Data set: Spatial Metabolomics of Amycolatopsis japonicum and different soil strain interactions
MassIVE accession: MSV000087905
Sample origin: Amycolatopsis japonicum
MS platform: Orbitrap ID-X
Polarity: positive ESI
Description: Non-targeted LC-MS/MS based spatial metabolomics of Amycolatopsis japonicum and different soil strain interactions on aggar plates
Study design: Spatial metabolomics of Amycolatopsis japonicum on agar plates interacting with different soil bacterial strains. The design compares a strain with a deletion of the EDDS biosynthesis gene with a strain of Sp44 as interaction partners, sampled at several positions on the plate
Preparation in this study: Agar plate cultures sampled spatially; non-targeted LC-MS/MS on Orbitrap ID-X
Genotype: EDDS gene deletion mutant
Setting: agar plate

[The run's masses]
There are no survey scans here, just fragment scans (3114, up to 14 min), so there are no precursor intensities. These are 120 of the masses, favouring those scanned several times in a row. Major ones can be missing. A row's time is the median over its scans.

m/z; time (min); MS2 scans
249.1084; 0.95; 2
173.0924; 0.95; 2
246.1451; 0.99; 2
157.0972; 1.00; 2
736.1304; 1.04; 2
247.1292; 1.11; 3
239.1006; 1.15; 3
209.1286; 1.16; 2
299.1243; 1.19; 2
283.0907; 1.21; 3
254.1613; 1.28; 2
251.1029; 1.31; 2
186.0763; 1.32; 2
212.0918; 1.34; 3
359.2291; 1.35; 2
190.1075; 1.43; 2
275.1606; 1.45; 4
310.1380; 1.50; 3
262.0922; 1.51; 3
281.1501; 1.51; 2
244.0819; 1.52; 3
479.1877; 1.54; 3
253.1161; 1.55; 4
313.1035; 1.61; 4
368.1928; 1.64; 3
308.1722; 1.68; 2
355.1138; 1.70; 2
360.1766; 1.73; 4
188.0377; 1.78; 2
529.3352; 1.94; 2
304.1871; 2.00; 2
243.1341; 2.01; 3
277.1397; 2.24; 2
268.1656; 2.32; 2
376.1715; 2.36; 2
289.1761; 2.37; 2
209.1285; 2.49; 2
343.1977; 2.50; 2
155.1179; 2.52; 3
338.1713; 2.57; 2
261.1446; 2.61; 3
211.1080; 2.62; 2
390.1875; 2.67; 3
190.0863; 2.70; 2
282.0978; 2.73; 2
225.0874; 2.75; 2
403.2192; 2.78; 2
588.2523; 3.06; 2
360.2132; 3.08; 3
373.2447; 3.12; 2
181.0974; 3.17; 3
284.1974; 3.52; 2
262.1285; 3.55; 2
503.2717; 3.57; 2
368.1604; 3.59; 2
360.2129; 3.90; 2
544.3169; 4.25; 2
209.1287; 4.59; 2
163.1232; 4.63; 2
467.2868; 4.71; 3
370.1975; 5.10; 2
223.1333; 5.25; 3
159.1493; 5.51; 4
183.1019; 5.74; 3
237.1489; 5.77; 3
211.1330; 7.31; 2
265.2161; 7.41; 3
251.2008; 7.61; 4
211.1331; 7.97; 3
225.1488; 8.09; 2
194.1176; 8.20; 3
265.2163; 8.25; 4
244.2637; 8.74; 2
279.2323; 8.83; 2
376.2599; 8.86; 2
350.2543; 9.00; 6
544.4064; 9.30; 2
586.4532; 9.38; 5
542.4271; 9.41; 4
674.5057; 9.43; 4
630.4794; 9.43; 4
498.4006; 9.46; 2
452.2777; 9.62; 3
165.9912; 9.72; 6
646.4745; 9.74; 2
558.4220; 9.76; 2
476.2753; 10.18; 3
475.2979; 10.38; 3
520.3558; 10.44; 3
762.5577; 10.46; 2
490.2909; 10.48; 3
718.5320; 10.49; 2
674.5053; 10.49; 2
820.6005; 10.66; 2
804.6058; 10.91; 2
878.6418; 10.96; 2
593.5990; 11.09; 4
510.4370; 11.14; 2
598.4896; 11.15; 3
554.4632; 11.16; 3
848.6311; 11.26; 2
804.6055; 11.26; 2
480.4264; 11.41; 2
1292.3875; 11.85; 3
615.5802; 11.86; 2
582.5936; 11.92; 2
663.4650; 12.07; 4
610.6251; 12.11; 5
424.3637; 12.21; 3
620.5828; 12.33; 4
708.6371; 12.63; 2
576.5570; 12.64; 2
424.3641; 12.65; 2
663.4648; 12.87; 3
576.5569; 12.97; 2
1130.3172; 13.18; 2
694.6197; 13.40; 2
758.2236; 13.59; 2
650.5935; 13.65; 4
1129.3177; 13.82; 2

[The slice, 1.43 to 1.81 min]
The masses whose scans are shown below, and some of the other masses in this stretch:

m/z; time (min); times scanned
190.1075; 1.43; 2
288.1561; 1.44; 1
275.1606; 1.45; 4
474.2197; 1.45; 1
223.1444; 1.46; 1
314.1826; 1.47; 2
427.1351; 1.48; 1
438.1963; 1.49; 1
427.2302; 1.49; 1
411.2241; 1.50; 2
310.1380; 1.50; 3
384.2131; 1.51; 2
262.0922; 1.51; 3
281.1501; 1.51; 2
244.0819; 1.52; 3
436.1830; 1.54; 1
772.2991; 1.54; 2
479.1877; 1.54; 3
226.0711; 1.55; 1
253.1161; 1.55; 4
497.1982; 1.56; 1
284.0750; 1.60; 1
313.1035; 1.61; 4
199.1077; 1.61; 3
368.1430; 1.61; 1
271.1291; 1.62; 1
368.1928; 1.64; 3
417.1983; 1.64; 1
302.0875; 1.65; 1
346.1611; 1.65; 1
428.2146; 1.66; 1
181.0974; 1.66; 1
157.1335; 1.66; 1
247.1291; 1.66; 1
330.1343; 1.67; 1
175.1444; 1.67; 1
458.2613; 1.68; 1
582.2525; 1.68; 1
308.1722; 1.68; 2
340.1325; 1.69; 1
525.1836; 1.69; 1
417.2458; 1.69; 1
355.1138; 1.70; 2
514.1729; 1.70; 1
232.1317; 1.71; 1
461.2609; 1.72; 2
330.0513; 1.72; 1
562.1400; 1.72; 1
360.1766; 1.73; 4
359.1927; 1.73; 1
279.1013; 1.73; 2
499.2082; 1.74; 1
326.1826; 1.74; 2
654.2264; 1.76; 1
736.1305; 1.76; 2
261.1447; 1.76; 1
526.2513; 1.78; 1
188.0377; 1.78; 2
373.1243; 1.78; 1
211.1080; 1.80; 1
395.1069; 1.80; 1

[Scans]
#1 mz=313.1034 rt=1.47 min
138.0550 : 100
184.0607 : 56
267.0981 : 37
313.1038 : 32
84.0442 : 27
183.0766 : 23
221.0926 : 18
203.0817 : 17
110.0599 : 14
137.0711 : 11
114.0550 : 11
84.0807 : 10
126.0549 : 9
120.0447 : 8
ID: The ion is C13H17N2O7+. Confidence 0.99. Class: Carboxylic acids and derivatives.
Peaks: 84.0442 C4H6NO+; 84.0807 C5H10N+; 110.0599 C6H8NO+; 114.0550 C5H8NO2+ (loss of C8H9NO5); 120.0447 C7H6NO+ (loss of C6H11NO6); 126.0549 C6H8NO2+ (loss of C7H9NO5); 137.0711 C7H9N2O+ (loss of C6H8O6); 138.0550 C7H8NO2+ (loss of C6H9NO5); 183.0766 C8H11N2O3+ (loss of C5H6O4); 184.0607 C8H10NO4+ (loss of C5H7NO3); 203.0817 C11H11N2O2+ (loss of C2H6O5); 221.0926 C11H13N2O3+ (loss of C2H4O4); 267.0981 C12H15N2O5+ (loss of CH2O2); 313.1038 precursor

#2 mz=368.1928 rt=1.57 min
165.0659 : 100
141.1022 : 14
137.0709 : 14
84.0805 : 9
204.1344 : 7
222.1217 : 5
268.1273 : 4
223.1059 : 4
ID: Best ion formula, uncertain: C16H26N5O5+. Another ion of the same compound would help confirm this. Confidence 0.52.
Peaks: 84.0805 C5H10N+; 137.0709 C7H9N2O+; 141.1022 C7H13N2O+; 165.0659 C8H9N2O2+; 204.1344 C8H18N3O3+ (loss of C8H8N2O2)

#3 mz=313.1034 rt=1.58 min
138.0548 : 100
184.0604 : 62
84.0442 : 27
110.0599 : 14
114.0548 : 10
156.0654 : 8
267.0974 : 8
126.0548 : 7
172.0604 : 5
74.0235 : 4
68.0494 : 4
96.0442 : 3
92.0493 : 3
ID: The ion is C13H17N2O7+. Confidence 0.99. Class: Carboxylic acids and derivatives.
Peaks: 68.0494 C4H6N+; 74.0235 C2H4NO2+; 84.0442 C4H6NO+; 110.0599 C6H8NO+; 114.0548 C5H8NO2+ (loss of C8H9NO5); 126.0548 C6H8NO2+ (loss of C7H9NO5); 138.0548 C7H8NO2+ (loss of C6H9NO5); 156.0654 C7H10NO3+ (loss of C6H7NO4); 172.0604 C7H10NO4+ (loss of C6H7NO3); 184.0604 C8H10NO4+ (loss of C5H7NO3); 267.0974 C12H15N2O5+ (loss of CH2O2)

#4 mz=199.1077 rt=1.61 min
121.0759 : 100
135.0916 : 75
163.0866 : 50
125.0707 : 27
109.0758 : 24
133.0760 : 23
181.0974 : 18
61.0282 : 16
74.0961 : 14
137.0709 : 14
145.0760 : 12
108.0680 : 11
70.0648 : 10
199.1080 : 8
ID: Ion C9H15N2O3+, likely [M+H]+ of C9H14N2O3; structure open. Confidence 0.99. Class: Diazines.
Structure candidates for C9H14N2O3 [M+H]+, most likely first: 4-(6-methylpyrazin-2-yl)butane-1,2,3-triol, Cc1cncc(CC(O)C(O)CO)n1: 0.16; 2-Methyl-3-(2',3',4'-trihydroxybutyl)pyrazine, Cc1nccnc1CC(O)C(O)CO: 0.13; other: 0.71
Peaks: 61.0282 C2H5O2+ (loss of C7H10N2O); 70.0648 C4H8N+ (loss of C5H7NO3); 74.0961 C4H12N+ (loss of C5H3NO3); 108.0680 C6H8N2+•; 109.0758 C6H9N2+ (loss of C3H6O3); 121.0759 C7H9N2+ (loss of C2H6O3); 125.0707 C6H9N2O+ (loss of C3H6O2); 133.0760 C8H9N2+; 135.0916 C8H11N2+ (loss of CH2O2 + H2O); 137.0709 C7H9N2O+ (loss of C2H6O2); 145.0760 C9H9N2+ (loss of 3 H2O); 163.0866 C9H11N2O+ (loss of 2 H2O); 181.0974 C9H13N2O2+ (loss of H2O); 199.1080 precursor

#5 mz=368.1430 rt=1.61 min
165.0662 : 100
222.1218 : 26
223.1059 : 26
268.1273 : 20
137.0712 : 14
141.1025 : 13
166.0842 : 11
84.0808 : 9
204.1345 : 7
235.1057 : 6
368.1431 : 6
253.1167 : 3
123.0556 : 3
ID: Ion C14H23N3NaO7+, likely [M+Na]+ of C14H23N3O7; structure open. Another ion of the same compound would help confirm this. Confidence 0.92.
Peaks: 84.0808 C5H10N+; 137.0712 C7H9N2O+; 141.1025 C7H13N2O+; 165.0662 C8H9N2O2+; 166.0842 C7H13NNaO2+; 204.1345 C8H18N3O3+ (loss of C6H5NaO4); 222.1218 C9H17N3NaO2+ (loss of C5H6O5); 223.1059 C9H16N2NaO3+ (loss of C5H7NO4); 235.1057 C10H16N2NaO3+ (loss of C4H7NO4); 268.1273 C10H19N3NaO4+ (loss of C4H4O3); 368.1431 precursor

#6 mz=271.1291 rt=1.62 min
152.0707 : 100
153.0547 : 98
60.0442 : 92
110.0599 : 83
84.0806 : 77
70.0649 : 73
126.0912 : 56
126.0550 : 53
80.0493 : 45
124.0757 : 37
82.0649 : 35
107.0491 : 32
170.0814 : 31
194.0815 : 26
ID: Best ion formula, uncertain: C12H19N2O5+. Another ion of the same compound would help confirm this. Confidence 0.86.
Peaks: 60.0442 C2H6NO+; 70.0649 C4H8N+; 80.0493 C5H6N+ (loss of C7H13NO5); 82.0649 C5H8N+ (loss of C7H11NO5); 84.0806 C5H10N+ (loss of C7H9NO5); 107.0491 C7H7O+ (loss of C5H12N2O4); 110.0599 C6H8NO+ (loss of C6H11NO4); 124.0757 C7H10NO+ (loss of C5H9NO4); 126.0550 C6H8NO2+ (loss of C6H11NO3); 126.0912 C7H12NO+ (loss of C5H7NO4); 152.0707 C8H10NO2+ (loss of C4H9NO3); 153.0547 C8H9O3+ (loss of C4H10N2O2); 170.0814 C8H12NO3+ (loss of C4H7NO2); 194.0815 C10H12NO3+ (loss of C2H7NO2)

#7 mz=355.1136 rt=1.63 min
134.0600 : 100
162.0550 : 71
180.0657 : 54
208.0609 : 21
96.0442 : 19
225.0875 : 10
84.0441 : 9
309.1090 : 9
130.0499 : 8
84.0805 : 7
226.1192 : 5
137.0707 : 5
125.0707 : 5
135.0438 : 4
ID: Best ion formula, uncertain: C15H19N2O8+. Confidence 0.63.
Peaks: 84.0441 C4H6NO+; 84.0805 C5H10N+; 96.0442 C5H6NO+; 125.0707 C6H9N2O+; 130.0499 C5H8NO3+; 134.0600 C8H8NO+; 135.0438 C8H7O2+; 137.0707 C7H9N2O+; 162.0550 C9H8NO2+ (loss of C6H11NO6); 180.0657 C9H10NO3+ (loss of C6H9NO5); 208.0609 C10H10NO4+ (loss of C5H9NO4); 225.0875 C10H13N2O4+ (loss of C5H6O4); 309.1090 C14H17N2O6+ (loss of CH2O2)

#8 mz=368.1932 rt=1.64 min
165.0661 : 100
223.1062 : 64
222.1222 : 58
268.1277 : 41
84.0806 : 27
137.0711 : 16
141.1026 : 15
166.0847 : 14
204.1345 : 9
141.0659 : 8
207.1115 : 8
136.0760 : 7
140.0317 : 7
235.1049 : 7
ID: Best ion formula, uncertain: C16H26N5O5+. Another ion of the same compound would help confirm this. Confidence 0.50.
Peaks: 84.0806 C5H10N+; 136.0760 C8H10NO+; 137.0711 C7H9N2O+; 141.0659 C6H9N2O2+; 141.1026 C7H13N2O+; 165.0661 C8H9N2O2+; 166.0847 C7H10N4O+•; 204.1345 C8H18N3O3+ (loss of C8H8N2O2); 223.1062 C9H13N5O2+•

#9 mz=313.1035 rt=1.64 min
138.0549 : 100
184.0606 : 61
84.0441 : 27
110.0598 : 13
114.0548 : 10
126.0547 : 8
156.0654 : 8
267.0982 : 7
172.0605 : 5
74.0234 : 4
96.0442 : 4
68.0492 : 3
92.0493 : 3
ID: The ion is C13H17N2O7+. Confidence 0.99.
Peaks: 74.0234 C2H4NO2+; 84.0441 C4H6NO+; 96.0442 C5H6NO+; 110.0598 C6H8NO+; 114.0548 C5H8NO2+ (loss of C8H9NO5); 126.0547 C6H8NO2+ (loss of C7H9NO5); 138.0549 C7H8NO2+ (loss of C6H9NO5); 156.0654 C7H10NO3+ (loss of C6H7NO4); 172.0605 C7H10NO4+ (loss of C6H7NO3); 184.0606 C8H10NO4+ (loss of C5H7NO3); 267.0982 C12H15N2O5+ (loss of CH2O2)

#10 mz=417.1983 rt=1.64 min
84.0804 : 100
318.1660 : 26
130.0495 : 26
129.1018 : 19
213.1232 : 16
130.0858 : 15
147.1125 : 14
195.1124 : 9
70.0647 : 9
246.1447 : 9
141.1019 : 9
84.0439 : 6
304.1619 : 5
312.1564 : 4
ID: Ion C17H29N4O8+, likely [M+H]+ of C17H28N4O8; structure open. Confidence 0.99. Class: Carboxylic acids and derivatives.
Peaks: 70.0647 C4H8N+; 84.0439 C4H6NO+; 84.0804 C5H10N+; 129.1018 C6H13N2O+; 130.0495 C5H8NO3+; 130.0858 C6H12NO2+; 141.1019 C7H13N2O+; 147.1125 C6H15N2O2+; 195.1124 C10H15N2O2+; 213.1232 C10H17N2O3+; 246.1447 C10H20N3O4+ (loss of C7H9NO4); 318.1660 C13H24N3O6+ (loss of C4H5NO2)

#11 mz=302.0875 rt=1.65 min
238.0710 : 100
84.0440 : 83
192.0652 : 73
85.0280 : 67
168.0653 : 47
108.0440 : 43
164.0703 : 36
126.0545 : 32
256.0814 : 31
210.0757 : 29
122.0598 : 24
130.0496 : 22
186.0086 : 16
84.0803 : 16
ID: Ion C12H16NO8+, likely [M+H]+ of C12H15NO8; structure open. Confidence 0.93. Class: Carboxylic acids and derivatives.
Peaks: 84.0440 C4H6NO+; 84.0803 C5H10N+; 85.0280 C4H5O2+; 108.0440 C6H6NO+ (loss of C6H10O7); 122.0598 C7H8NO+ (loss of C5H8O7); 126.0545 C6H8NO2+ (loss of C6H8O6); 130.0496 C5H8NO3+ (loss of C7H8O5); 164.0703 C9H10NO2+ (loss of C3H6O6); 168.0653 C8H10NO3+ (loss of C4H6O5); 192.0652 C10H10NO3+ (loss of C2H6O5); 210.0757 C10H12NO4+ (loss of C2H4O4); 238.0710 C11H12NO5+ (loss of CH2O2 + H2O); 256.0814 C11H14NO6+ (loss of CH2O2)

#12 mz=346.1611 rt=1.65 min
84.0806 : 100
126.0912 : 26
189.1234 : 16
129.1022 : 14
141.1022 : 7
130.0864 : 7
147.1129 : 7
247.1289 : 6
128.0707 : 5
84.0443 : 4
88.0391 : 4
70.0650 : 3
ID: Appears at about the same time as scan 5, and together they fit one molecule, C14H23N3O7, as [M+Na]+ there and [M+H]+ here. So this ion is probably C14H24N3O7+.
Peaks: 84.0443 C4H6NO+; 84.0806 C5H10N+; 126.0912 C7H12NO+; 128.0707 C6H10NO2+; 129.1022 C6H13N2O+; 130.0864 C6H12NO2+; 141.1022 C7H13N2O+; 147.1129 C6H15N2O2+ (loss of C8H9NO5); 189.1234 C8H17N2O3+ (loss of C6H7NO4); 247.1289 C10H19N2O5+ (loss of C4H5NO2)

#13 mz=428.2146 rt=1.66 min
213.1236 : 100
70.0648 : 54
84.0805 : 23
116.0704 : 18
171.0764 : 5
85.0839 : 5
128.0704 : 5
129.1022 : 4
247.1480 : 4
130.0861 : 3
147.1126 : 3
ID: Best ion formula, uncertain: C18H30N5O7+. Confidence 0.58.
Structure candidates for C18H29N5O7 [M+H]+, most likely first: NC(=O)CCC(NC(=O)C(N)CO)C(=O)N1CCCC1C(=O)N1CCCC1C(=O)O (in silico): 0.04; CC(O)C(N)C(=O)NC(CC(N)=O)C(=O)N1CCCC1C(=O)N1CCCC1C(=O)O (in silico): 0.03; NC(=O)CCC(N)C(=O)NC(CO)C(=O)N1CCCC1C(=O)N1CCCC1C(=O)O (in silico): 0.03; CC(O)C(NC(=O)C(N)CC(N)=O)C(=O)N1CCCC1C(=O)N1CCCC1C(=O)O (in silico): 0.03; other: 0.87
Peaks: 70.0648 C4H8N+; 84.0805 C5H10N+; 116.0704 C5H10NO2+; 128.0704 C6H10NO2+; 171.0764 C7H11N2O3+; 213.1236 C10H17N2O3+

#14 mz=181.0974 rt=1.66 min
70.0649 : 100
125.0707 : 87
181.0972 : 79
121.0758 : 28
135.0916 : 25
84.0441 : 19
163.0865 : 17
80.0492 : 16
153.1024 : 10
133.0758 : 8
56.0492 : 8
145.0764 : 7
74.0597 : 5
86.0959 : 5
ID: Elutes with scan 4, and together they fit one molecule, C9H14N2O3, as [M+H]+ there and [M+H-H2O]+ here. That would make the ion C9H13N2O2+.
Peaks: 56.0492 C3H6N+ (loss of C6H7NO2); 70.0649 C4H8N+ (loss of C5H5NO2); 74.0597 C3H8NO+ (loss of C6H5NO); 80.0492 C5H6N+ (loss of C4H7NO2); 84.0441 C4H6NO+ (loss of C5H7NO); 121.0758 C7H9N2+ (loss of C2H4O2); 125.0707 C6H9N2O+ (loss of C3H4O); 133.0758 C8H9N2+ (loss of CH4O2); 135.0916 C8H11N2+ (loss of CH2O2); 145.0764 C9H9N2+ (loss of 2 H2O); 153.1024 C8H13N2O+ (loss of CO); 163.0865 C9H11N2O+ (loss of H2O); 181.0972 precursor

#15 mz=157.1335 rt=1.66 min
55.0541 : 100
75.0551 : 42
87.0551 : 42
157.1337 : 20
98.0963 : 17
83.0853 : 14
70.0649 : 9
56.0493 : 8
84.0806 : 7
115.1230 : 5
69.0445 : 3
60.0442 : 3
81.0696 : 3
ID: Ion C8H17N2O+, likely [M+H]+ of C8H16N2O; structure open. Confidence 0.79.
Peaks: 55.0541 C4H7+ (loss of C4H10N2O); 56.0493 C3H6N+ (loss of C5H11NO); 70.0649 C4H8N+ (loss of C4H9NO); 75.0551 C2H7N2O+ (loss of C6H10); 83.0853 C6H11+ (loss of C2H6N2O); 84.0806 C5H10N+ (loss of C3H7NO); 87.0551 C3H7N2O+ (loss of C5H10); 98.0963 C6H12N+ (loss of C2H5NO); 115.1230 C6H15N2+ (loss of C2H2O); 157.1337 precursor

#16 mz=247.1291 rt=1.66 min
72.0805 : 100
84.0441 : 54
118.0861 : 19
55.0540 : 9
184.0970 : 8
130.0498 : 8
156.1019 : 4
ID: Likely gamma-glutamylvaline, CC(C)C(NC(=O)CCC(N)C(=O)O)C(=O)O (C10H18N2O5, [M+H]+). Confidence 0.71.
Structure candidates for C10H18N2O5 [M+H]+, most likely first: gamma-glutamylvaline, CC(C)C(NC(=O)CCC(N)C(=O)O)C(=O)O: 0.71; 2-amino-5-[[(1S)-1-carboxybutyl]amino]-5-oxopentanoic acid, CCCC(NC(=O)CCC(N)C(=O)O)C(=O)O: 0.04; other: 0.25
Peaks: 55.0540 C4H7+ (loss of C6H12N2O5); 72.0805 C4H10N+ valine immonium; 84.0441 C4H6NO+ (loss of C6H13NO4); 118.0861 C5H12NO2+ from *NC(C(=O)O)C(C)C; 130.0498 C5H8NO3+ from *C(=O)CCC(N)C(=O)O; 184.0970 C9H14NO3+ (loss of CH5NO2)

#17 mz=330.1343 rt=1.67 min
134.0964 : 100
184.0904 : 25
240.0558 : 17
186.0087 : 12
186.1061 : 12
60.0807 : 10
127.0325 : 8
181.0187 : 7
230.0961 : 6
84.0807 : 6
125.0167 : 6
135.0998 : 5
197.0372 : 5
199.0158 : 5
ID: Ion C18H20NO5+, likely [M+H]+ of C18H19NO5; structure open. A better scan would help confirm this. Confidence 0.81.
Peaks: 60.0807 C3H10N+; 84.0807 C5H10N+; 134.0964 C9H12N+ (loss of C9H8O5); 230.0961 C17H12N+

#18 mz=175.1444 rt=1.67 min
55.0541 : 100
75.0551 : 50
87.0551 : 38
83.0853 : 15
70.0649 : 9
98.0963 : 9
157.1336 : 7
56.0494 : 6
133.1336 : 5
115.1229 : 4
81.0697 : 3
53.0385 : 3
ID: Ion C8H19N2O2+, likely [M+H]+ of C8H18N2O2; structure open. Confidence 0.99.
Peaks: 55.0541 C4H7+ (loss of C4H12N2O2); 56.0494 C3H6N+ (loss of C5H13NO2); 70.0649 C4H8N+ (loss of C4H11NO2); 75.0551 C2H7N2O+ (loss of C6H12O); 83.0853 C6H11+ (loss of C2H8N2O2); 87.0551 C3H7N2O+ (loss of C5H12O); 98.0963 C6H12N+ (loss of C2H7NO2); 115.1229 C6H15N2+ (loss of C2H4O2); 133.1336 C6H17N2O+ (loss of C2H2O); 157.1336 C8H17N2O+ (loss of H2O)

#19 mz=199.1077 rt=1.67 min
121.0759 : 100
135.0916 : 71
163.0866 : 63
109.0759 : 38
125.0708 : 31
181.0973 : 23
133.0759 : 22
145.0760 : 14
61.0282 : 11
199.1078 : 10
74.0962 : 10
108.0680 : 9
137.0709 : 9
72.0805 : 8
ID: Ion C9H15N2O3+, likely [M+H]+ of C9H14N2O3; structure open. Confidence 0.99.
Structure candidates for C9H14N2O3 [M+H]+, most likely first: 4-(6-methylpyrazin-2-yl)butane-1,2,3-triol, Cc1cncc(CC(O)C(O)CO)n1: 0.16; 2-Methyl-3-(2',3',4'-trihydroxybutyl)pyrazine, Cc1nccnc1CC(O)C(O)CO: 0.13; other: 0.71
Peaks: 61.0282 C2H5O2+ (loss of C7H10N2O); 72.0805 C4H10N+ (loss of C5H5NO3); 74.0962 C4H12N+ (loss of C5H3NO3); 109.0759 C6H9N2+ (loss of C3H6O3); 121.0759 C7H9N2+ (loss of C2H6O3); 125.0708 C6H9N2O+ (loss of C3H6O2); 133.0759 C8H9N2+; 135.0916 C8H11N2+ (loss of CH2O2 + H2O); 137.0709 C7H9N2O+ (loss of C2H6O2); 145.0760 C9H9N2+ (loss of 3 H2O); 163.0866 C9H11N2O+ (loss of 2 H2O); 181.0973 C9H13N2O2+ (loss of H2O); 199.1078 precursor

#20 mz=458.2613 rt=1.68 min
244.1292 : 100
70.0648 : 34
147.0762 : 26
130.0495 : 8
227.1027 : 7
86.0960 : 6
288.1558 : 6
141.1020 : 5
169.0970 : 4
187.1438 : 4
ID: Ion C20H36N5O7+, likely [M+H]+ of C20H35N5O7; structure open. Confidence 1.00. Class: Polypeptides.
Structure candidates for C20H35N5O7 [M+H]+, most likely first: CC(C)CC(N)C(=O)NC(C(=O)N1CCCC1C(=O)NC(CCC(N)=O)C(=O)O)C(C)O (in silico): 0.06; CCC(C)C(N)C(=O)NC(C(=O)N1CCCC1C(=O)NC(CCC(N)=O)C(=O)O)C(C)O (in silico): 0.05; other: 0.89
Peaks: 70.0648 C4H8N+; 86.0960 C5H12N+; 130.0495 C5H8NO3+; 141.1020 C7H13N2O+; 147.0762 C5H11N2O3+; 169.0970 C8H13N2O2+; 227.1027 C10H15N2O4+; 244.1292 C10H18N3O4+; 288.1558 C12H22N3O5+ (loss of C8H14N2O2)

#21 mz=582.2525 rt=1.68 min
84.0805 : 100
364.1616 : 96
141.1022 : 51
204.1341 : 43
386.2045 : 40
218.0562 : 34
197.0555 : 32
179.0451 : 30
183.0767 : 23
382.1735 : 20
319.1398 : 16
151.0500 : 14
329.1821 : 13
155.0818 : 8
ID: Low-mass fragments fit 155.0818 C7H11N2O2+, 141.1022 C7H13N2O+, 84.0805 C5H10N+. Commonly read as 84.0805 (lysine or pipecolate immonium), though other structures fit. No confident formula. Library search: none.

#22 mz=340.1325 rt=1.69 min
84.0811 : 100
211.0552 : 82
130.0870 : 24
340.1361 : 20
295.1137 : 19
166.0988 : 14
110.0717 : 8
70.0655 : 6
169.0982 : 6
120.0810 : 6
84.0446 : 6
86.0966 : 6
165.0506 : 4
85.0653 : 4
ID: Low-mass fragments fit 120.0810 C8H10N+, 110.0717 C5H8N3+, 86.0966 C5H12N+, 84.0811 C5H10N+, 84.0446 C4H6NO+, 70.0655 C4H8N+. Commonly read as 84.0811 (lysine or pipecolate immonium), though other structures fit. No confident formula. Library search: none.

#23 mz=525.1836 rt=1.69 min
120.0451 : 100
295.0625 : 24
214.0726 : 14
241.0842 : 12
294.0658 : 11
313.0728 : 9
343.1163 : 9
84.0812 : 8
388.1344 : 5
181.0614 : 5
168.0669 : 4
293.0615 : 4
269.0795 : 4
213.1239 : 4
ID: [M+H]+ of C22H28N4O11; best candidate, uncertain: Nc1ccc(C(=O)NC(CCC(=O)NC(CCC(=O)NC(CCC(=O)O)C(=O)O)C(=O)O)C(=O)O)cc1. Confidence 0.66.
Structure candidates for C22H28N4O11 [M+H]+, most likely first: Nc1ccc(C(=O)NC(CCC(=O)NC(CCC(=O)NC(CCC(=O)O)C(=O)O)C(=O)O)C(=O)O)cc1: 0.66; other: 0.34
Peaks: 84.0812 C5H10N+; 120.0451 C7H6NO+; 181.0614 C8H9N2O3+; 213.1239 C10H17N2O3+; 241.0842 C13H11N3O2+•; 293.0615 C9H13N2O9+; 388.1344 C15H22N3O9+ (loss of C7H7NO2)

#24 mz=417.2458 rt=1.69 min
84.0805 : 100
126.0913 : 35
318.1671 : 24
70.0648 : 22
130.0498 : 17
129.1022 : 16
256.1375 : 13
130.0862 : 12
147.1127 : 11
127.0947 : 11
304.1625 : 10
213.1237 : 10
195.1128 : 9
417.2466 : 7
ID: Ion C17H33N6O6+, likely [M+H]+ of C17H32N6O6; structure open. Confidence 0.89.
Peaks: 70.0648 C4H8N+; 84.0805 C5H10N+; 126.0913 C7H12NO+; 129.1022 C6H13N2O+; 130.0498 C5H8NO3+; 130.0862 C6H12NO2+; 147.1127 C6H15N2O2+; 195.1128 C10H15N2O2+; 213.1237 C10H17N2O3+; 417.2466 precursor

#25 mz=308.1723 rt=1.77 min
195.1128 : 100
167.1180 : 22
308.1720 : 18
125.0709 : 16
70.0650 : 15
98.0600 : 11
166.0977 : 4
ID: Ion C14H22N5O3+, likely [M+H]+ of C14H21N5O3; structure open. Confidence 0.77.
Peaks: 70.0650 C4H8N+; 98.0600 C5H8NO+; 125.0709 C6H9N2O+ (loss of C8H13N3O2); 166.0977 C8H12N3O+ (loss of C6H10N2O2); 167.1180 C9H15N2O+ (loss of C5H7N3O2); 195.1128 C10H15N2O2+ (loss of C4H7N3O); 308.1720 precursor

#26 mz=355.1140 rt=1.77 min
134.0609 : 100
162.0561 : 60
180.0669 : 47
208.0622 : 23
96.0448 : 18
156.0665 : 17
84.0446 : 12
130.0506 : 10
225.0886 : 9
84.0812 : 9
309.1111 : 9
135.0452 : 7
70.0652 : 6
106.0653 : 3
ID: Best ion formula, uncertain: C15H19N2O8+. Another ion of the same compound would help confirm this. Confidence 0.65.
Peaks: 70.0652 C4H8N+; 84.0446 C4H6NO+; 84.0812 C5H10N+; 96.0448 C5H6NO+; 130.0506 C5H8NO3+; 134.0609 C8H8NO+; 208.0622 C13H8N2O+•

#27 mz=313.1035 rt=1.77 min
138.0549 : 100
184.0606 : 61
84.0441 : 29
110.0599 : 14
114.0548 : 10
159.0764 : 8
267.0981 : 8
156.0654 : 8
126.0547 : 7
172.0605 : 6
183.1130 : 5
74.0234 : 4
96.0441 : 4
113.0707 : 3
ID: The ion is C13H17N2O7+. Confidence 0.99.
Peaks: 74.0234 C2H4NO2+; 84.0441 C4H6NO+; 96.0441 C5H6NO+; 110.0599 C6H8NO+; 114.0548 C5H8NO2+ (loss of C8H9NO5); 126.0547 C6H8NO2+ (loss of C7H9NO5); 138.0549 C7H8NO2+ (loss of C6H9NO5); 156.0654 C7H10NO3+ (loss of C6H7NO4); 159.0764 C6H11N2O3+ (loss of C7H6O4); 172.0605 C7H10NO4+ (loss of C6H7NO3); 183.1130 C9H15N2O2+ (loss of C4H2O5); 184.0606 C8H10NO4+ (loss of C5H7NO3); 267.0981 C12H15N2O5+ (loss of CH2O2)

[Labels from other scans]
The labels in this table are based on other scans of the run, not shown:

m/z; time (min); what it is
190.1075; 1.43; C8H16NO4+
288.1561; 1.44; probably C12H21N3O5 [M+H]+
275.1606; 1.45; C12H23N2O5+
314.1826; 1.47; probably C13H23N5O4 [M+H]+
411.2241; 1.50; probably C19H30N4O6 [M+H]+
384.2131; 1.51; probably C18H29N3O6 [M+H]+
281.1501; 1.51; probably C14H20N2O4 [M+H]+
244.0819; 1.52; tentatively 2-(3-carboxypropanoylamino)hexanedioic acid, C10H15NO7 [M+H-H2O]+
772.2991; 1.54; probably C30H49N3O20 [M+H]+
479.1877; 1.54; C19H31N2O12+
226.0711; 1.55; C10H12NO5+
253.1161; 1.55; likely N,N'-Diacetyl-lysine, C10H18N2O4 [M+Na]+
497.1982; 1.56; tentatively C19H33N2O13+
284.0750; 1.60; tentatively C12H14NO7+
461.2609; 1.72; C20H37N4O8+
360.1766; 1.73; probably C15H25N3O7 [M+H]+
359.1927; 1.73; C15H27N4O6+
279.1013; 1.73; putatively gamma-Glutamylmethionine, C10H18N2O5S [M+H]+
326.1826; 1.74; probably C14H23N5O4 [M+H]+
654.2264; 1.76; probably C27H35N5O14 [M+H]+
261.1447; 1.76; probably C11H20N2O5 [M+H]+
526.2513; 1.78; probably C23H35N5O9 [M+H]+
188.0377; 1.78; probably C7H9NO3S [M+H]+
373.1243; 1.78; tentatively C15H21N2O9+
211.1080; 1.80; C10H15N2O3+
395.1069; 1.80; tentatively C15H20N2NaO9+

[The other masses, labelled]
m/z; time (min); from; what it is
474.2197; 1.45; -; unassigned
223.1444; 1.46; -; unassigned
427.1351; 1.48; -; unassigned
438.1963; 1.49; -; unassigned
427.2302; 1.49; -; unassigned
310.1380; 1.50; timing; probably [M+Na]+ of the molecule that gives 288.1561 (C12H21N3O5)
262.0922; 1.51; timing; probably [M+H]+ of the molecule that gives 244.0819 (tentatively 2-(3-carboxypropanoylamino)hexanedioic acid)
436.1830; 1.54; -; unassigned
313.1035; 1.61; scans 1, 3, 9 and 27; C13H17N2O7+
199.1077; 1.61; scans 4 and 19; probably C9H14N2O3 [M+H]+
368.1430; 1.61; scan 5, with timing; probably [M+Na]+ of the molecule that gives 346.1611 (C14H23N3O7)
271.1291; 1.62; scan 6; tentatively C12H19N2O5+
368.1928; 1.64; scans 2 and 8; tentatively C16H26N5O5+
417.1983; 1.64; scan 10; probably C17H28N4O8 [M+H]+
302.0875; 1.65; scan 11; probably C12H15NO8 [M+H]+
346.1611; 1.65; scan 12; probably C14H23N3O7 [M+H]+
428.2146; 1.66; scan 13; tentatively C18H30N5O7+
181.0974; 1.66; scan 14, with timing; probably [M+H-H2O]+ of the molecule that gives 199.1077 (C9H14N2O3)
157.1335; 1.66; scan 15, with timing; probably [M+H-H2O]+ of the molecule that gives 175.1444 (C8H18N2O2)
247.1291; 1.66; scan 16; likely gamma-glutamylvaline, C10H18N2O5 [M+H]+
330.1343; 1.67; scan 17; probably C18H19NO5 [M+H]+
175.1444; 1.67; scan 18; probably C8H18N2O2 [M+H]+
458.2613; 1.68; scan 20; probably C20H35N5O7 [M+H]+
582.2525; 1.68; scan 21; unassigned
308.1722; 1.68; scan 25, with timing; probably [M+H-H2O]+ of the molecule that gives 326.1826 (C14H23N5O4)
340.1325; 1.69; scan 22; unassigned
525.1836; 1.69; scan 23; tentatively Nc1ccc(C(=O)NC(CCC(=O)NC(CCC(=O)NC(CCC(=O)O)C(=O)O)C(=O)O)C(=O)O)cc1, C22H28N4O11 [M+H]+
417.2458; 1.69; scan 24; probably C17H32N6O6 [M+H]+
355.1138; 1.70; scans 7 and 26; tentatively C15H19N2O8+
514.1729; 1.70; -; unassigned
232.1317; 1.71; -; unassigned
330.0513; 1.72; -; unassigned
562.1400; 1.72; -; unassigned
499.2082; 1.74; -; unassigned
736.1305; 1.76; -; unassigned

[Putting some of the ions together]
- At 1.44 min, 2 masses probably come from one molecule, C12H21N3O5: 288.1561 [M+H]+ and 310.1380 [M+Na]+.
- At 1.52 min, 2 masses probably come from one molecule, tentatively 2-(3-carboxypropanoylamino)hexanedioic acid (C10H15NO7): 244.0819 [M+H-H2O]+ and 262.0922 [M+H]+.
- At 1.61 min, 2 masses probably come from one molecule, C9H14N2O3: 199.1077 [M+H]+ and 181.0974 [M+H-H2O]+.
- At 1.65 min, 2 masses probably come from one molecule, C14H23N3O7: 346.1611 [M+H]+ and 368.1430 [M+Na]+.
- At 1.67 min, 2 masses probably come from one molecule, C8H18N2O2: 175.1444 [M+H]+ and 157.1335 [M+H-H2O]+.
- At 1.74 min, 2 masses probably come from one molecule, C14H23N5O4: 326.1826 [M+H]+ and 308.1722 [M+H-H2O]+.